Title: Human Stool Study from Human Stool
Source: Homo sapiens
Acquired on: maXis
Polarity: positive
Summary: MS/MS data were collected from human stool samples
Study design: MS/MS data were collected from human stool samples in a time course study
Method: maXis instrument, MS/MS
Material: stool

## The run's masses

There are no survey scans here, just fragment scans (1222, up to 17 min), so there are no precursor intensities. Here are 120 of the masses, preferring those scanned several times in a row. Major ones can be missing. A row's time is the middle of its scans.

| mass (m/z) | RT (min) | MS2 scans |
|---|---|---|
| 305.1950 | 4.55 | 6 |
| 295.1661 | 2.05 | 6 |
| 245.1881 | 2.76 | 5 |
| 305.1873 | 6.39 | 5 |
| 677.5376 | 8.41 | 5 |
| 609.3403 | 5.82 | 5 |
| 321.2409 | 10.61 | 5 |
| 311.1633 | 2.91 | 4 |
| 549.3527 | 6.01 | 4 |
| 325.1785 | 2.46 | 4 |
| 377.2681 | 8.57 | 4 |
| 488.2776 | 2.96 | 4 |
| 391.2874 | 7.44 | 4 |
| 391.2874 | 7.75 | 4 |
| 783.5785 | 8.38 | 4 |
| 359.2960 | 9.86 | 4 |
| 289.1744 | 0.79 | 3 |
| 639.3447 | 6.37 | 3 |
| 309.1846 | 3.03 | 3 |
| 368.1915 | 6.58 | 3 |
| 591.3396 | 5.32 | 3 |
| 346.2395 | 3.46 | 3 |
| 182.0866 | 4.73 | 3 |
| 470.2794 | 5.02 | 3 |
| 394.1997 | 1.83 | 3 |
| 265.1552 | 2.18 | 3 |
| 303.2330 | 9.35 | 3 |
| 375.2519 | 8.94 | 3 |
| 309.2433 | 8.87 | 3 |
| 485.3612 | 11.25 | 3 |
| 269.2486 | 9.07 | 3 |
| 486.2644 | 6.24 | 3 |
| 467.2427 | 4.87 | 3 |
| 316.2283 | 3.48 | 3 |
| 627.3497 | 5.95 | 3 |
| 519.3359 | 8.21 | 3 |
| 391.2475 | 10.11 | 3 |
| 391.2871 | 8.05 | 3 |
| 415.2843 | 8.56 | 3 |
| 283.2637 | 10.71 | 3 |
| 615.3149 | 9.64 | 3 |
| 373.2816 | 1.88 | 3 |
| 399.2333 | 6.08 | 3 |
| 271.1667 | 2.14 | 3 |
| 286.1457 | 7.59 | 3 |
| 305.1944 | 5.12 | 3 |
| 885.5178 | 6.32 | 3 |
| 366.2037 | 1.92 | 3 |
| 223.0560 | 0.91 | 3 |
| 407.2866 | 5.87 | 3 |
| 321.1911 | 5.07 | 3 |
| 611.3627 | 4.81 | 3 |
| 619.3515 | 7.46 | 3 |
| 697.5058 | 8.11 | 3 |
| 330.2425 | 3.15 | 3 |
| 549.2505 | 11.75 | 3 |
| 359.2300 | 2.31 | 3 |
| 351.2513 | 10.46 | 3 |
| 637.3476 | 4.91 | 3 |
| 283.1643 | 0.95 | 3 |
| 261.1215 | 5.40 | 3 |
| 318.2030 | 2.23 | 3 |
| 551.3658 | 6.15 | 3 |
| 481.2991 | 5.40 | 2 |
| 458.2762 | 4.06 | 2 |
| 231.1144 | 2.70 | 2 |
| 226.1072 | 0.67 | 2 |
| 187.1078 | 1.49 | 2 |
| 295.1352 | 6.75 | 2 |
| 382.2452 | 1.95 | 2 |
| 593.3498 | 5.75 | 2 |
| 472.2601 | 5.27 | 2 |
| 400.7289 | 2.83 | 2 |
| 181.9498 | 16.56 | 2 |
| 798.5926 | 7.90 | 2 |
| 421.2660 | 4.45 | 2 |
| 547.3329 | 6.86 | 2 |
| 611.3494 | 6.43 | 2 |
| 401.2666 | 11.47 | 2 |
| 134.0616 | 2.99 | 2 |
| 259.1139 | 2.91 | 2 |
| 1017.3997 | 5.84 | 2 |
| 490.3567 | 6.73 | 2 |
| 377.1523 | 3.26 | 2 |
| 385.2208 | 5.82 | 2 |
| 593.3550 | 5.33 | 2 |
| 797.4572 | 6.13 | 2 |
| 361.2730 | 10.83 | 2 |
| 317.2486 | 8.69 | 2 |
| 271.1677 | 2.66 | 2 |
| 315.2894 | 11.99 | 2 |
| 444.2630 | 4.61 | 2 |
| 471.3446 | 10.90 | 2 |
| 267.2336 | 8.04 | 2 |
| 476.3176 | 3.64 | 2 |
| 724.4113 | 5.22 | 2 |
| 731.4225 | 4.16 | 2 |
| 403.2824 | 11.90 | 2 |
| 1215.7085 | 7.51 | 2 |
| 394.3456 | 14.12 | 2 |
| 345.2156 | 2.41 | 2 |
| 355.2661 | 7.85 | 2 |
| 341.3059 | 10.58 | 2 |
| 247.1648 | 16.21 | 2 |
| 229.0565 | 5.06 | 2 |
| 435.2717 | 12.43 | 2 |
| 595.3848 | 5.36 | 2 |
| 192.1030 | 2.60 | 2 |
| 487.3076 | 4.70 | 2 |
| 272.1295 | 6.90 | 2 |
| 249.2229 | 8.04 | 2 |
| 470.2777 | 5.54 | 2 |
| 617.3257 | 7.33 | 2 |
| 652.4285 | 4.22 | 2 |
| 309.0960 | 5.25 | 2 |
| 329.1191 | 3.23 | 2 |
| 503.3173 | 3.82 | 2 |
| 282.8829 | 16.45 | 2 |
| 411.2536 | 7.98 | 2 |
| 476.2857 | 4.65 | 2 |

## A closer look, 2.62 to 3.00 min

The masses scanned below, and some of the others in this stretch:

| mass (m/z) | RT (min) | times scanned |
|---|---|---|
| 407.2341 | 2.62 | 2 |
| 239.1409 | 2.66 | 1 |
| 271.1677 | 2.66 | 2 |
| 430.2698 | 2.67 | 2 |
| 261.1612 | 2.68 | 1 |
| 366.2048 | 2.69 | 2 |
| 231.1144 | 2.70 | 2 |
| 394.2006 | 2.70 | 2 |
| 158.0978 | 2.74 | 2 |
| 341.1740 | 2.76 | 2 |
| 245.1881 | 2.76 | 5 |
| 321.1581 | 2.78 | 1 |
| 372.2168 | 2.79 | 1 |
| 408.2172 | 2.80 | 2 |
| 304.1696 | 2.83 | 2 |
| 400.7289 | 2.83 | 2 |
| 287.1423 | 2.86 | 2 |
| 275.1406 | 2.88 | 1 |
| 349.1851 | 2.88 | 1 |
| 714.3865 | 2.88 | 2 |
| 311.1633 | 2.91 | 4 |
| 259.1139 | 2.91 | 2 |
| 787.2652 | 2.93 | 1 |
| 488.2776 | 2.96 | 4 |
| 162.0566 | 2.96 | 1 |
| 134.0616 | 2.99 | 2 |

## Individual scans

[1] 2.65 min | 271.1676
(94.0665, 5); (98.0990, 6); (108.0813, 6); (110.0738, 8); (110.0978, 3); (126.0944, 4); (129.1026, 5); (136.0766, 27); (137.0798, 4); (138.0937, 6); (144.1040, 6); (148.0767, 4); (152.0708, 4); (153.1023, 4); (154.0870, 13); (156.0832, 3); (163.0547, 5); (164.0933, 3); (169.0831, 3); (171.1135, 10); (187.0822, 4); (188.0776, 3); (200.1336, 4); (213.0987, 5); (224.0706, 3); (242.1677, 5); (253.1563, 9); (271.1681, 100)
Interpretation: Mass differences fit H2O to 253.1563. Fragments with one fitting formula: 154.0870 C8H12NO2+, 136.0766 C8H10NO+, 108.0813 C7H10N+. Ranked ion formulas (unconfirmed): C13H23N2O4+, score 0.18. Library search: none.

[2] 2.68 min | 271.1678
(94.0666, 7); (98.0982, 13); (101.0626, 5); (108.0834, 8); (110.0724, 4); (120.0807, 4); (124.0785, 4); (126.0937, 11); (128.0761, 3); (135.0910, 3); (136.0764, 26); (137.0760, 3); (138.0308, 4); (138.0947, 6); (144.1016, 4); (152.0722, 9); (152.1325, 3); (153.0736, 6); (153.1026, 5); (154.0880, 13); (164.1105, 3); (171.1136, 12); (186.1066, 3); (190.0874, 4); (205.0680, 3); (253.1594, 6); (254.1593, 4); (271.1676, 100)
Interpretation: Ion formula probably C13H23N2O4+. This scan alone may not settle the call.

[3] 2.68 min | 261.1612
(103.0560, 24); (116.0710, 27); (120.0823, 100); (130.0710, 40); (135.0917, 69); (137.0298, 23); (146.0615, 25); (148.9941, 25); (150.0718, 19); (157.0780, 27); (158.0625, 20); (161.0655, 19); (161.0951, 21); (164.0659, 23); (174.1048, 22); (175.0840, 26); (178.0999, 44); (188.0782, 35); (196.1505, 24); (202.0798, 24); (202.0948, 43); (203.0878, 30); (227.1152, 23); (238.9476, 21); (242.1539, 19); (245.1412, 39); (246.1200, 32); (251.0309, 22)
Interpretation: Ion formula probably C15H21N2O2+. Much of the strong signal is not assigned to this ion.

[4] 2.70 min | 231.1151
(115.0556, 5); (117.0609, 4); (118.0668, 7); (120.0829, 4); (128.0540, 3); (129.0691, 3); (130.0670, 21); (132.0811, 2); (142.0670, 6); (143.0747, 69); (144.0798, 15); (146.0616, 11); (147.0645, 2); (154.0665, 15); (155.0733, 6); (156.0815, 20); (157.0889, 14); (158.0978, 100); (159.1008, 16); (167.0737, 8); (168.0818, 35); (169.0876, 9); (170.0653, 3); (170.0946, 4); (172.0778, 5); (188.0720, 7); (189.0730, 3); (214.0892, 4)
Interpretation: Ion formula C13H15N2O2+; adduct and structure open.

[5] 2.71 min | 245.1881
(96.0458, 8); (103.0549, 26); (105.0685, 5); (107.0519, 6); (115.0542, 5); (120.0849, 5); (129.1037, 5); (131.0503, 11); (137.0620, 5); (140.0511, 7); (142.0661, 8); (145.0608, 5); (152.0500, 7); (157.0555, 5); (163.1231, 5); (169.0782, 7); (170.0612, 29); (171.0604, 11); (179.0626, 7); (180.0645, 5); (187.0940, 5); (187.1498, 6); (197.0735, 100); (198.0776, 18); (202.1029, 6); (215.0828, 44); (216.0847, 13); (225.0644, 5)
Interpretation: Formula: undetermined. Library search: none.

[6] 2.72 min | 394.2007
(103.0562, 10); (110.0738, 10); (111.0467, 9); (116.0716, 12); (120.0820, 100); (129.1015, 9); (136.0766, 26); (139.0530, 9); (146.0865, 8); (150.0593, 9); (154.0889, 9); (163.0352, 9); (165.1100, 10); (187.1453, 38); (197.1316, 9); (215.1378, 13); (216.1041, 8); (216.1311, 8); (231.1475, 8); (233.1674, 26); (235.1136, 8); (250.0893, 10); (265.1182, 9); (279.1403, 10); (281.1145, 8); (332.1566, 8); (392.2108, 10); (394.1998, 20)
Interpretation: Ion formula probably C19H28N3O6+. This scan alone may not settle the call. Estimated probability 0.73.
Peak assignments: 394.1998 = C19H28N3O6+ precursor; 281.1145 = C13H17N2O5+ loss of C6H11NO; 265.1182 = C13H17N2O4+ loss of C6H11NO2; 235.1136 = C17H15O+; 215.1378 = C10H19N2O3+ loss of C9H9NO3; 197.1316 = C15H17+ loss of C4H11N3O6; 187.1453 = C9H19N2O2+; 163.0352 = C4H7N2O5+; 136.0766 = C8H10NO+; 129.1015 = C6H13N2O+; 120.0820 = C8H10N+; 116.0716 = C5H10NO2+

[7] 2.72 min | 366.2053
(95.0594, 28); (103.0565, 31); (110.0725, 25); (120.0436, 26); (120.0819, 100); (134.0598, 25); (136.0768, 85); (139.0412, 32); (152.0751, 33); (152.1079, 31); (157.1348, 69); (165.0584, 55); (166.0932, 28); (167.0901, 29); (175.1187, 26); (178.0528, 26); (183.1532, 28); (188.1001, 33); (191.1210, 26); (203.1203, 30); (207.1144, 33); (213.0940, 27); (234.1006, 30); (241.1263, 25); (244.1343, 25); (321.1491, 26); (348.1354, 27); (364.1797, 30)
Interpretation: Ion formula probably C18H28N3O5+. This scan alone may not settle the call. Estimated probability 0.73.
Ranked candidates for C18H27N3O5 [M+H]+: Phe-Ser-Leu, CC(C)CC(NC(=O)C(CO)NC(=O)C(N)Cc1ccccc1)C(=O)O: 0.10; Phe-Ser-Ile, CCC(C)C(NC(=O)C(CO)NC(=O)C(N)Cc1ccccc1)C(=O)O: 0.08; Phe-Leu-Ser, CC(C)CC(NC(=O)C(N)Cc1ccccc1)C(=O)NC(CO)C(=O)O: 0.08; Ser-Phe-Ile, CCC(C)C(NC(=O)C(Cc1ccccc1)NC(=O)C(N)CO)C(=O)O: 0.04; Phe-Ile-Ser, CCC(C)C(NC(=O)C(N)Cc1ccccc1)C(=O)NC(CO)C(=O)O: 0.03; none of these: 0.67
Peak assignments: 244.1343 = C15H18NO2+ loss of C3H10N2O3; 234.1006 = C12H14N2O3+•; 207.1144 = C11H15N2O2+ loss of C7H13NO3; 165.0584 = C12H7N+•; 157.1348 = C8H17N2O+; 152.1079 = C9H14NO+; 136.0768 = C8H10NO+; 134.0598 = C8H8NO+; 120.0819 = C8H10N+; 120.0436 = C7H6NO+; 95.0594 = C5H7N2+

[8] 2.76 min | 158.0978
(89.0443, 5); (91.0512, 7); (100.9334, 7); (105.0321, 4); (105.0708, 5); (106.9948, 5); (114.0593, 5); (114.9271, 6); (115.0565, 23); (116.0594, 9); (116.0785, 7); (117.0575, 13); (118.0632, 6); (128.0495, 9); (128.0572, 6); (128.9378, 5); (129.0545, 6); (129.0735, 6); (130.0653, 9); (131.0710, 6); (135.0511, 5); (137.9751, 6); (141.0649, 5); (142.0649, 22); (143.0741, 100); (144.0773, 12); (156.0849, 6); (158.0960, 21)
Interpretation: C11H12N+; most likely C11H11N as [M+H]+. No structure assigned. This scan alone may not settle the call. Estimated probability 0.84.
Peak assignments: 158.0960 = C11H12N+ precursor; 143.0741 = C10H9N+•; 142.0649 = C10H8N+ loss of CH4; 130.0653 = C9H8N+ loss of C2H4; 128.0495 = C9H6N+ loss of C2H6; 117.0575 = C8H7N+•; 105.0708 = C8H9+ loss of C3H3N

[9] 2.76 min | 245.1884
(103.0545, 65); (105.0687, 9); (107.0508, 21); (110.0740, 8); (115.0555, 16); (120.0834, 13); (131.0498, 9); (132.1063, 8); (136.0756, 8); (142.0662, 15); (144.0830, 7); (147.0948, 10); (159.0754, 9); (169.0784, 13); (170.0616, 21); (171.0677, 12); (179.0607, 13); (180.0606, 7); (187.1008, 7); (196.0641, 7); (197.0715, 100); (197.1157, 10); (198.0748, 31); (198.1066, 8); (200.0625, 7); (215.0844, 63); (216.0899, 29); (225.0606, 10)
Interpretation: Ion formula probably C12H25N2O3+. This scan alone may not settle the call. Much of the strong signal is not assigned to this ion.

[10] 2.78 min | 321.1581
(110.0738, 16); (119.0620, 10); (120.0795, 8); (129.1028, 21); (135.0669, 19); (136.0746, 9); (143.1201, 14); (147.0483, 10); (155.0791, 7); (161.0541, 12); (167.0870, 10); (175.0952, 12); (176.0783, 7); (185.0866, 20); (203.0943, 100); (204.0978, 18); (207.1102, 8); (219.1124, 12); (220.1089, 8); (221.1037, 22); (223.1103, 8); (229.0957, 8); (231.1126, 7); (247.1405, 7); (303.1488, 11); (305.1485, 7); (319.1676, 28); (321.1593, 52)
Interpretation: Fragments with one fitting formula: 129.1028 C6H13N2O+. Formula: undetermined. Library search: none.

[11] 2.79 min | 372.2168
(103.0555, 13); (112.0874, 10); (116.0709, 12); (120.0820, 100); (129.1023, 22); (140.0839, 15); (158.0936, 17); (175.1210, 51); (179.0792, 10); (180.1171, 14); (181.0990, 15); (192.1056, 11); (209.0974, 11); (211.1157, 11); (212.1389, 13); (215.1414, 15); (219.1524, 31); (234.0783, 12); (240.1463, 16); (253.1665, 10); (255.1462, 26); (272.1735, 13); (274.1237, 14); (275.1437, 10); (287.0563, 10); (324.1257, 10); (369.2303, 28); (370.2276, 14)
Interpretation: Fragments with one fitting formula: 120.0820 C8H10N+, 116.0709 C5H10NO2+, 103.0555 C8H7+. Formula: undetermined. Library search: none.

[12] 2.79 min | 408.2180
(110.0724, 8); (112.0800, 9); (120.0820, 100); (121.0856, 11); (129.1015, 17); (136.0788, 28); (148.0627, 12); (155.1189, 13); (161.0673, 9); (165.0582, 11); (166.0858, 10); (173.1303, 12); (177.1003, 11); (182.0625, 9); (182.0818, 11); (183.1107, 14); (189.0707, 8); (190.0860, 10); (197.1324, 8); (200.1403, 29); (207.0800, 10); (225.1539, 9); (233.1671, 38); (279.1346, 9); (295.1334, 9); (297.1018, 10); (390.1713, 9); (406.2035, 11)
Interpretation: Fragments with one fitting formula: 155.1189 C8H15N2O+, 120.0820 C8H10N+. Formula: undetermined. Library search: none.

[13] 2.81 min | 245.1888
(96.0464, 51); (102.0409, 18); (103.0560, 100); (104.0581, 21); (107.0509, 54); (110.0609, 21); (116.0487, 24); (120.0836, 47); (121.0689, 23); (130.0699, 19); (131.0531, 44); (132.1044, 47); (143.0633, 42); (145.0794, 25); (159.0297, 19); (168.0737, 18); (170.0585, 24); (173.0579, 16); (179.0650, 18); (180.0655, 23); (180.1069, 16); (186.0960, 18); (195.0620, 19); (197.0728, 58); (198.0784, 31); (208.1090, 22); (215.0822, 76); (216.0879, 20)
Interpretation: Ion formula probably C12H25N2O3+. This scan alone may not settle the call. Much of the strong signal is not assigned to this ion.

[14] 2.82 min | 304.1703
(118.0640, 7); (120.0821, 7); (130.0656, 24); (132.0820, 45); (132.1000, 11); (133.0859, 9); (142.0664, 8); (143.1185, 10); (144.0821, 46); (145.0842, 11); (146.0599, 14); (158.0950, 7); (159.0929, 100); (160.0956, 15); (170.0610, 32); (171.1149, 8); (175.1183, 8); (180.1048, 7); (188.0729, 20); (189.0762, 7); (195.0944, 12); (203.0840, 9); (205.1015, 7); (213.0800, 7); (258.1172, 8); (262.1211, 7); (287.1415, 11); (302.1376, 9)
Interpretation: Mass differences fit NH3 to 287.1415. Fragments with one fitting formula: 143.1185 C7H15N2O+, 142.0664 C10H8N+, 132.0820 C9H10N+, 130.0656 C9H8N+, 120.0821 C8H10N+. Formula: undetermined. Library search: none.

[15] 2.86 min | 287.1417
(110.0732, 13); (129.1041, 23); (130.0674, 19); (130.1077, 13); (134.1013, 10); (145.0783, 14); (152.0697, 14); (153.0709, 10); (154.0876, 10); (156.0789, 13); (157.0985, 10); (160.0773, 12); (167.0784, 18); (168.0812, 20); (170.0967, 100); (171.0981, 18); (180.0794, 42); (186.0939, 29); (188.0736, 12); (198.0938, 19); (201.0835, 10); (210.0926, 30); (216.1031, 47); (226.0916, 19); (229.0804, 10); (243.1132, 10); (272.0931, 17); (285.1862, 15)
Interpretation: Ion formula probably C16H19N2O3+. Estimated probability 0.53.
Peak assignments: 243.1132 = C14H15N2O2+ loss of C2H4O; 216.1031 = C13H14NO2+ loss of C3H5NO; 210.0926 = C14H12NO+ loss of C2H7NO2; 180.0794 = C10H12O3+•; 170.0967 = C12H12N+ loss of C4H7NO3; 168.0812 = C12H10N+ loss of C4H9NO3; 157.0985 = C7H13N2O2+ loss of C9H6O; 153.0709 = C12H9+ loss of C4H10N2O3; 152.0697 = C8H10NO2+ loss of C8H9NO

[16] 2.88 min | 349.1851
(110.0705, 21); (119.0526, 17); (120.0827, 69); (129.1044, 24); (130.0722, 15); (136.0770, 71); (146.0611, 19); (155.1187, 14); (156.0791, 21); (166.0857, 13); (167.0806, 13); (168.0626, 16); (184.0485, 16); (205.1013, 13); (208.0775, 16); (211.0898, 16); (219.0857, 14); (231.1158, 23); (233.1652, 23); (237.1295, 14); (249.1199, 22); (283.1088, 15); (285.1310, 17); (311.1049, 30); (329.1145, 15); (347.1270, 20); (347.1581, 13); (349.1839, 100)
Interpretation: Fragments with one fitting formula: 155.1187 C8H15N2O+, 136.0770 C8H10NO+. Formula: undetermined. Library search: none.

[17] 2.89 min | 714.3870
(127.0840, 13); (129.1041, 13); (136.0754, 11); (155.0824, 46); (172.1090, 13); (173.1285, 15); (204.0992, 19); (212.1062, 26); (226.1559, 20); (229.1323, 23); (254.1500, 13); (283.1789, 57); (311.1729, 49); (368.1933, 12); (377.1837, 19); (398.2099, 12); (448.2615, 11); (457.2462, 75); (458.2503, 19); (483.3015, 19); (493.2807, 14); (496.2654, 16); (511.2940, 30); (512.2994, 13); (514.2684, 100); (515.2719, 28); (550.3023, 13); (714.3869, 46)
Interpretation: C30H52N9O11+; most likely C30H51N9O11 as [M+H]+. No structure assigned. Estimated probability 0.92. Class: Polypeptides.
Peak assignments: 714.3869 = C30H52N9O11+ precursor; 254.1500 = C12H20N3O3+; 226.1559 = C11H20N3O2+; 212.1062 = C14H14NO+; 173.1285 = C8H17N2O2+; 172.1090 = C7H14N3O2+; 155.0824 = C7H11N2O2+; 136.0754 = C8H10NO+

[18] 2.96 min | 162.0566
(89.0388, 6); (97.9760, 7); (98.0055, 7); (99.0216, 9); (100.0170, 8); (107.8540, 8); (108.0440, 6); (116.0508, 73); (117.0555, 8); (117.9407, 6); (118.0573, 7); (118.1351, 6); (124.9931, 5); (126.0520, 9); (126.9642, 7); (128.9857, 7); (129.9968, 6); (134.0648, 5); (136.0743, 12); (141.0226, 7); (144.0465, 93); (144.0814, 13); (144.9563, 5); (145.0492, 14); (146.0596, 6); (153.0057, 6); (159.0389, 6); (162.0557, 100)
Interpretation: Ion formula probably C9H8NO2+.

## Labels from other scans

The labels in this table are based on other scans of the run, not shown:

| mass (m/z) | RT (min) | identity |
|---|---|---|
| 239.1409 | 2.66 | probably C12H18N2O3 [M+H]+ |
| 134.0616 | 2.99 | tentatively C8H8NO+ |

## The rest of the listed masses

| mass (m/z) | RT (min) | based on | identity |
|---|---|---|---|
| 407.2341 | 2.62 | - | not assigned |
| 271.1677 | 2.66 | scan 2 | tentatively C13H23N2O4+ |
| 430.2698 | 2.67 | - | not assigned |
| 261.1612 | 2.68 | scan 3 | tentatively C15H21N2O2+ (the spectrum may be mixed) |
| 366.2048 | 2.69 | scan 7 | tentatively C18H28N3O5+ |
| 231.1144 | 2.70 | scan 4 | probably C13H15N2O2+ |
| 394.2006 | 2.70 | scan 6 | tentatively C19H28N3O6+ |
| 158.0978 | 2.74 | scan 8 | probably C11H11N [M+H]+ |
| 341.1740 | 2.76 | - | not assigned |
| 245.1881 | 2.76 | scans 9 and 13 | tentatively C12H25N2O3+ (the spectrum may be mixed) |
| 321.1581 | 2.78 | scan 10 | not assigned |
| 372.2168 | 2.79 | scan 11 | not assigned |
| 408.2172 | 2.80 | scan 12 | not assigned |
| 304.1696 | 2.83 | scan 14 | not assigned |
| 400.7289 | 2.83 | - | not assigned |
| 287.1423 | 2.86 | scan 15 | tentatively C16H19N2O3+ |
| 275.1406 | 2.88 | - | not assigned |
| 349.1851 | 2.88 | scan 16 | not assigned |
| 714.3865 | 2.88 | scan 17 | probably C30H51N9O11 [M+H]+ |
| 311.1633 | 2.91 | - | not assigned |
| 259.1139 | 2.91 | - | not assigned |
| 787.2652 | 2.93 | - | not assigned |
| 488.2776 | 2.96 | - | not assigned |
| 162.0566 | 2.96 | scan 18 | tentatively C9H8NO2+ |